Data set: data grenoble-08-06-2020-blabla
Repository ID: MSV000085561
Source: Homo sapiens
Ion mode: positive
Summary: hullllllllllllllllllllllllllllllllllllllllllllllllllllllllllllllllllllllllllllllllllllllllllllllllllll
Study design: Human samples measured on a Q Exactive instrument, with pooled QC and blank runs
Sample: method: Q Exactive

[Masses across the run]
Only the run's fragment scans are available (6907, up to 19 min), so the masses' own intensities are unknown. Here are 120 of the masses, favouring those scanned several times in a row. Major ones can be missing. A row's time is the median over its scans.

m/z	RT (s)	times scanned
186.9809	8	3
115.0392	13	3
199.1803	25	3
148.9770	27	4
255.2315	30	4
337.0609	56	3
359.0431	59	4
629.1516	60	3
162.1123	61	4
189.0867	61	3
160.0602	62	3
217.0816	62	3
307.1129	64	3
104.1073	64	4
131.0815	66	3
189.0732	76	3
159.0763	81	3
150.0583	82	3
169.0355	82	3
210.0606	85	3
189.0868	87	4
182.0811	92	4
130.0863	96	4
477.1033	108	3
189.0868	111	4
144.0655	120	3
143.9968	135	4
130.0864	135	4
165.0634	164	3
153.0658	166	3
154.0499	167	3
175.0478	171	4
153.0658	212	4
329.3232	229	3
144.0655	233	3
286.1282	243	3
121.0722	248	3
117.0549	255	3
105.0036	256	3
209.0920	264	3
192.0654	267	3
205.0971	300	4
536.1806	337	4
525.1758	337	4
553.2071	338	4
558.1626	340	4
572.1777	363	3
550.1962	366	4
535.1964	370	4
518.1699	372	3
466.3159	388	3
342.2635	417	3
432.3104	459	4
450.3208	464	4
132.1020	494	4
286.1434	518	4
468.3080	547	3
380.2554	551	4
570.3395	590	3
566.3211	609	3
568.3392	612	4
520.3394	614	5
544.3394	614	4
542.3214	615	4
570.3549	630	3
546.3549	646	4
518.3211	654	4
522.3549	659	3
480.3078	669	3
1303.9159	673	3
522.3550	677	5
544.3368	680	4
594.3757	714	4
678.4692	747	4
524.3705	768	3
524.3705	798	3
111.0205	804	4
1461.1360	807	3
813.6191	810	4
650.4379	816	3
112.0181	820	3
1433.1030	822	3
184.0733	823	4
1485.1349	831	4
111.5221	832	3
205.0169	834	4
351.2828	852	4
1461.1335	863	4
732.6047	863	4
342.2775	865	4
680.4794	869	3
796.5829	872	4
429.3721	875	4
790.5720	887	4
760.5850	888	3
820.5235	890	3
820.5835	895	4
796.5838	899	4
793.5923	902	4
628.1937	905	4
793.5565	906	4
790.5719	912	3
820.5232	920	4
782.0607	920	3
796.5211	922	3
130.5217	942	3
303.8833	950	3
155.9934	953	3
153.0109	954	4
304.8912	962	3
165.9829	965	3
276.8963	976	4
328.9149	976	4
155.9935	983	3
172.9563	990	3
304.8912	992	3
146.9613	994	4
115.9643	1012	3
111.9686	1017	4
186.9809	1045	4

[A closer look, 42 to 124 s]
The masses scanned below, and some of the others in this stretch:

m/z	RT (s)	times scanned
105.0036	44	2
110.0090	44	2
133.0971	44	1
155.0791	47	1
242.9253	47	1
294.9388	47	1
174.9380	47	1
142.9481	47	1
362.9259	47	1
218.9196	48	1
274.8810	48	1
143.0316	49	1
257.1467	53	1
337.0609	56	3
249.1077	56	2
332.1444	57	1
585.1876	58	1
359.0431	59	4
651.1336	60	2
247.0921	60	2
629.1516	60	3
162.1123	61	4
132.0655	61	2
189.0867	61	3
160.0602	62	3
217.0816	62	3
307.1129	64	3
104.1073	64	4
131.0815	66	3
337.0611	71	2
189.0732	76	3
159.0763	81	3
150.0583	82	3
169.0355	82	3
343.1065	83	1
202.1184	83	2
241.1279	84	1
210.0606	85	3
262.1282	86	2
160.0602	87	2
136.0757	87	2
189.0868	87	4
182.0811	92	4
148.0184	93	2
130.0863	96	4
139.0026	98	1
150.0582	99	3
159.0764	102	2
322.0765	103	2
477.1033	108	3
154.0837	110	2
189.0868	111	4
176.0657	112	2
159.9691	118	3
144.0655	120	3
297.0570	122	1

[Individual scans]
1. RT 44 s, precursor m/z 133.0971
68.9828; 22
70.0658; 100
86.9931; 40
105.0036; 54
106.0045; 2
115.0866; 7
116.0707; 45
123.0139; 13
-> Likely Ornithine, NCCCC(N)C(=O)O (C5H12N2O2, [M+H]+). Confidence 0.84.
Possible structures for C5H12N2O2 [M+H]+ (probability):
- 0.84 Ornithine, NCCCC(N)C(=O)O
- 0.16 not listed
Annotated peaks:
- 116.0707 C5H10NO2+ loss of NH3
- 115.0866 C5H11N2O+ loss of H2O
- 70.0658 C4H8N+ loss of CH5NO2

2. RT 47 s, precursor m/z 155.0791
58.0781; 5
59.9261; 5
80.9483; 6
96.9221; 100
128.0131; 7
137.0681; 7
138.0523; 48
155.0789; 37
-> Elutes with scan 1, and together they fit one molecule, C5H12N2O2, as [M+H]+ there and [M+Na]+ here. So this ion is probably C5H12N2NaO2+.

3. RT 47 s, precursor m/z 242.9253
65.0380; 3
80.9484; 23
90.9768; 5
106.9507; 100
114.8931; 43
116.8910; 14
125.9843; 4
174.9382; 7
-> Likely inorganic or metal-containing ion. Confidence 0.80.

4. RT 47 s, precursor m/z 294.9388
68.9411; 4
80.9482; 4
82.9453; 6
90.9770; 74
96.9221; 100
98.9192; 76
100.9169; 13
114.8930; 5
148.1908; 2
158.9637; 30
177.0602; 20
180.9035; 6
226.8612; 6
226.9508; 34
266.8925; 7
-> Likely salt cluster ion. Confidence 0.80.

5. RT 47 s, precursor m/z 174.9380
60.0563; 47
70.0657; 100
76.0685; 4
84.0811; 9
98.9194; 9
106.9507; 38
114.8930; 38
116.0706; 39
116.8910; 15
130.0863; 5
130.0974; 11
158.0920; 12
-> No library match. No confident formula.

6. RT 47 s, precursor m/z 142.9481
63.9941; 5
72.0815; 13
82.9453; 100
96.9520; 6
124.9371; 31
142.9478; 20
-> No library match. No confident formula. Losses from the precursor: H2O to 124.9371.

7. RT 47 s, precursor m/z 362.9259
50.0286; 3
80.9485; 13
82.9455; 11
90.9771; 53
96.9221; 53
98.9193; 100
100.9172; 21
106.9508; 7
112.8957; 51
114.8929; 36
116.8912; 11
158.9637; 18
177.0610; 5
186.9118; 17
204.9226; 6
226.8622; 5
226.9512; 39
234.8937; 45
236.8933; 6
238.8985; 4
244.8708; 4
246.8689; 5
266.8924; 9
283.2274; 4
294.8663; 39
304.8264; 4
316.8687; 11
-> Likely salt cluster ion. Confidence 0.80.

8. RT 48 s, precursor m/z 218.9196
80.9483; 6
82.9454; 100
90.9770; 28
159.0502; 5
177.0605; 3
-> Best ion formula, uncertain: C3HCl2F3NaO2+. Confidence 0.58.
Possible structures for C3HCl2F3O2 [M+Na]+ (probability):
- 0.36 dichloromethyl 2,2,2-trifluoroacetate, O=C(OC(Cl)Cl)C(F)(F)F
- 0.64 not listed
Annotated peaks:
- 82.9454 CHCl2+

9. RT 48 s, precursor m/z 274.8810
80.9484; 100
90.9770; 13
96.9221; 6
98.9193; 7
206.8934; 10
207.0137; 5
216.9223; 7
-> Likely inorganic or metal-containing ion. Confidence 0.80.

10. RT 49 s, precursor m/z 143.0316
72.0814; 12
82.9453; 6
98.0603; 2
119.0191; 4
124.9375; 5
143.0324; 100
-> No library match. No confident formula.

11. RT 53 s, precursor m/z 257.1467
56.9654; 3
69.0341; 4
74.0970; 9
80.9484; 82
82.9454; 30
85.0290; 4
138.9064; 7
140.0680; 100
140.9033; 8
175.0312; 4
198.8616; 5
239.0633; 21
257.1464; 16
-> Best ion formula, uncertain: C10H22N2NaO4+.

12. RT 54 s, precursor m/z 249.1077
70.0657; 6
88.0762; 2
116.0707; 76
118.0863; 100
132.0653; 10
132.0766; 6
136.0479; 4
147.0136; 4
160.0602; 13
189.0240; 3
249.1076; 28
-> [M+H]+ of C9H16N2O6; best candidate, uncertain: 2-[2-[bis(carboxymethyl)amino]ethyl-methylamino]acetic acid, CN(CCN(CC(=O)O)CC(=O)O)CC(=O)O. Confidence 0.62.
Possible structures for C9H16N2O6 [M+H]+ (probability):
- 0.62 2-[2-[bis(carboxymethyl)amino]ethyl-methylamino]acetic acid, CN(CCN(CC(=O)O)CC(=O)O)CC(=O)O
- 0.03 CC(NCCN(CC(=O)O)CC(=O)O)C(=O)O (in silico)
- 0.35 not listed
Annotated peaks:
- 249.1076 precursor
- 160.0602 C6H10NO4+ loss of C3H7NO2
- 132.0653 C5H10NO3+
- 118.0863 C5H12NO2+
- 116.0707 C5H10NO2+
- 70.0657 C4H8N+

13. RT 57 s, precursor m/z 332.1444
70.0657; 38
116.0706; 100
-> C13H22N3O7+; most likely C13H21N3O7 as [M+H]+. No structure assigned. Confidence 0.81.
Annotated peaks:
- 116.0706 C5H10NO2+
- 70.0657 C4H8N+

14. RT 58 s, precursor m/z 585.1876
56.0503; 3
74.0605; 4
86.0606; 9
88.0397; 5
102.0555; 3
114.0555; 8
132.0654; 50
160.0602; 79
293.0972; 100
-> Composition C20H33N4O16+; not identified further. Confidence 0.99.
Annotated peaks:
- 160.0602 C6H10NO4+
- 132.0654 C5H10NO3+
- 114.0555 C5H8NO2+
- 88.0397 C3H6NO2+
- 86.0606 C4H8NO+
- 74.0605 C3H8NO+

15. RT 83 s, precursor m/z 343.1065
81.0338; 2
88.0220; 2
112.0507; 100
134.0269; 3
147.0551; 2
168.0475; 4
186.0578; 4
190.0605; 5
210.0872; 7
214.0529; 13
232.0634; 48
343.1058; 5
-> C13H19N4O5S+; most likely C13H18N4O5S as [M+H]+. No structure assigned. Confidence 0.86. Likely class: Carboxylic acids and derivatives.
Possible structures for C13H18N4O5S [M+H]+ (probability):
- 0.44 Nc1ccn(C2OC(CSCCC(N)C(=O)O)=CC2O)c(=O)n1
- 0.56 not listed
Annotated peaks:
- 343.1058 precursor
- 232.0634 C7H12N4O3S+•
- 214.0529 C9H12NO3S+
- 210.0872 C9H12N3O3+
- 168.0475 C8H10NOS+
- 112.0507 C4H6N3O+

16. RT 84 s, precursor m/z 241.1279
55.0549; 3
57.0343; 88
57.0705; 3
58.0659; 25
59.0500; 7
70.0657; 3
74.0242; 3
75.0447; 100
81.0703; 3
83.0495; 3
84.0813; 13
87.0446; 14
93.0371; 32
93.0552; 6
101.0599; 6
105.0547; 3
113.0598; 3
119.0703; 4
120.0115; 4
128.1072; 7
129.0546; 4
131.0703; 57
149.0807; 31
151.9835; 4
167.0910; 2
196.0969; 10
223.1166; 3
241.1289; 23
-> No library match. No confident formula. Fragments with one fitting formula: 128.1072 C7H14NO+, 101.0599 C5H9O2+, 93.0552 C3H9O3+, 87.0446 C4H7O2+, 84.0813 C5H10N+, 75.0447 C3H7O2+.

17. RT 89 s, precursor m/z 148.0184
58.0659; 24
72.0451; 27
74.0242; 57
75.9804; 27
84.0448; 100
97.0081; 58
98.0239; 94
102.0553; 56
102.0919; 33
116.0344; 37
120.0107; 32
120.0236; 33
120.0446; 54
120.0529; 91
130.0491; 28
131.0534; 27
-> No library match. No confident formula. Losses from the precursor: CO to 120.0236. Fragments with one fitting formula: 74.0242 C2H4NO2+, 72.0451 C3H6NO+.

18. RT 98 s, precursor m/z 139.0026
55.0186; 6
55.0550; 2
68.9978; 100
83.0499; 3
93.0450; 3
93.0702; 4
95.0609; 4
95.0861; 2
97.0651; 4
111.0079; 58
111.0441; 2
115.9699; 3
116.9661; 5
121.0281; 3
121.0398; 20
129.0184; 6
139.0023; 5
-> Best ion formula, uncertain: C6H3O4+. Confidence 0.74.
Annotated peaks:
- 139.0023 precursor
- 111.0079 C5H3O3+ loss of CO
- 68.9978 C3HO2+ loss of C3H2O2
- 55.0186 C3H3O+ loss of C3O3

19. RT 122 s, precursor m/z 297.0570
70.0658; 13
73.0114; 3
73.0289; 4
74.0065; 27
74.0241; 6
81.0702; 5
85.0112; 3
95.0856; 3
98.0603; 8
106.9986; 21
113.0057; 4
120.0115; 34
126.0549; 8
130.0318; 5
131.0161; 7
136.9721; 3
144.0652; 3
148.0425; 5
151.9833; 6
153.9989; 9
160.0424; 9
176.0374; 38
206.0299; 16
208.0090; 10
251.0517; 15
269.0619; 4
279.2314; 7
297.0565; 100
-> C9H17N2O5S2+; most likely C9H16N2O5S2 as [M+H]+. No structure assigned. Confidence 0.83.
Annotated peaks:
- 297.0565 precursor
- 251.0517 C8H15N2O3S2+ loss of CH2O2
- 176.0374 C6H10NO3S+
- 160.0424 C6H10NO2S+
- 153.9989 C3H8NO2S2+
- 151.9833 C3H6NO2S2+
- 148.0425 C5H10NO2S+
- 144.0652 C6H10NO3+
- 136.9721 C3H5O2S2+
- 131.0161 C5H7O2S+
- 130.0318 C5H8NOS+
- 126.0549 C6H8NO2+
- 120.0115 C3H6NO2S+
- 113.0057 C5H5OS+
- 98.0603 C5H8NO+
- 95.0856 C7H11+
- 85.0112 C4H5S+
- 81.0702 C6H9+
- 74.0241 C2H4NO2+
- 74.0065 C2H4NS+
- 73.0289 C3H5O2+
- 73.0114 C3H5S+
- 70.0658 C4H8N+

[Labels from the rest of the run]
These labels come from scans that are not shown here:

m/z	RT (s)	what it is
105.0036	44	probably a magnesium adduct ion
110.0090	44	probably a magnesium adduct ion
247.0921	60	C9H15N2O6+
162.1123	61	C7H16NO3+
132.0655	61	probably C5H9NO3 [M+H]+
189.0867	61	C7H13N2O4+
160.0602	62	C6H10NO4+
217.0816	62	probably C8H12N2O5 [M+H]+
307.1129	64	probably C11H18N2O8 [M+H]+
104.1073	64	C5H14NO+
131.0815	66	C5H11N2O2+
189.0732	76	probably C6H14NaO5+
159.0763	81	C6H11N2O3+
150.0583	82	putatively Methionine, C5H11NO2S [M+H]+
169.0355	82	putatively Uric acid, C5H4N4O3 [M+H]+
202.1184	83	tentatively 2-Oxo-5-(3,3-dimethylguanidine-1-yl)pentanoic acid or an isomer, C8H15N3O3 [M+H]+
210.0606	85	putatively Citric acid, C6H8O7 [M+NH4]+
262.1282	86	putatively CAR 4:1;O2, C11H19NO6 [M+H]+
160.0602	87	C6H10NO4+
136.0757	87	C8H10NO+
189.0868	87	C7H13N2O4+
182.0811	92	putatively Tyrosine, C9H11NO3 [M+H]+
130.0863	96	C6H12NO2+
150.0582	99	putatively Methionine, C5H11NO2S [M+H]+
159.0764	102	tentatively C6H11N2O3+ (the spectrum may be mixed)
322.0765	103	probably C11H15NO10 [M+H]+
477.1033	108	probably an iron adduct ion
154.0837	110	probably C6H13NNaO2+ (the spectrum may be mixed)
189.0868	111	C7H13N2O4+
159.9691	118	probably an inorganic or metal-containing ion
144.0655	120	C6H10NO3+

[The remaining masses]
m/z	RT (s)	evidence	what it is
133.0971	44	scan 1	likely Ornithine, C5H12N2O2 [M+H]+
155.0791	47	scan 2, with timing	probably [M+Na]+ of the molecule that gives 133.0971 (likely Ornithine)
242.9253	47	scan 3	probably an inorganic or metal-containing ion
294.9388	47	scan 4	probably a salt cluster ion
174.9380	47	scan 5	no label
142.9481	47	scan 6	no label
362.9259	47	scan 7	probably a salt cluster ion
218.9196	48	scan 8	tentatively C3HCl2F3NaO2+
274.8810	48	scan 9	probably an inorganic or metal-containing ion
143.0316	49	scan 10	no label
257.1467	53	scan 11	tentatively C10H22N2NaO4+
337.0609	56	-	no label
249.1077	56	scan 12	tentatively 2-[2-[bis(carboxymethyl)amino]ethyl-methylamino]acetic acid, C9H16N2O6 [M+H]+, usually a lab contaminant
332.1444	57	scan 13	probably C13H21N3O7 [M+H]+
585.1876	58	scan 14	C20H33N4O16+
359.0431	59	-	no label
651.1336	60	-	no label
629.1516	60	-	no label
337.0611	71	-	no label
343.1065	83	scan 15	probably C13H18N4O5S [M+H]+
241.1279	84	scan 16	no label
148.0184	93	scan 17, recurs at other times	no label (perhaps background, or a peak's tail)
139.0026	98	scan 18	tentatively C6H3O4+
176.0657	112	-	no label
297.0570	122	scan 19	probably C9H16N2O5S2 [M+H]+

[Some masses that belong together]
- At 44 s, 2 masses probably come from one molecule, likely Ornithine (C5H12N2O2): 133.0971 [M+H]+ and 155.0791 [M+Na]+.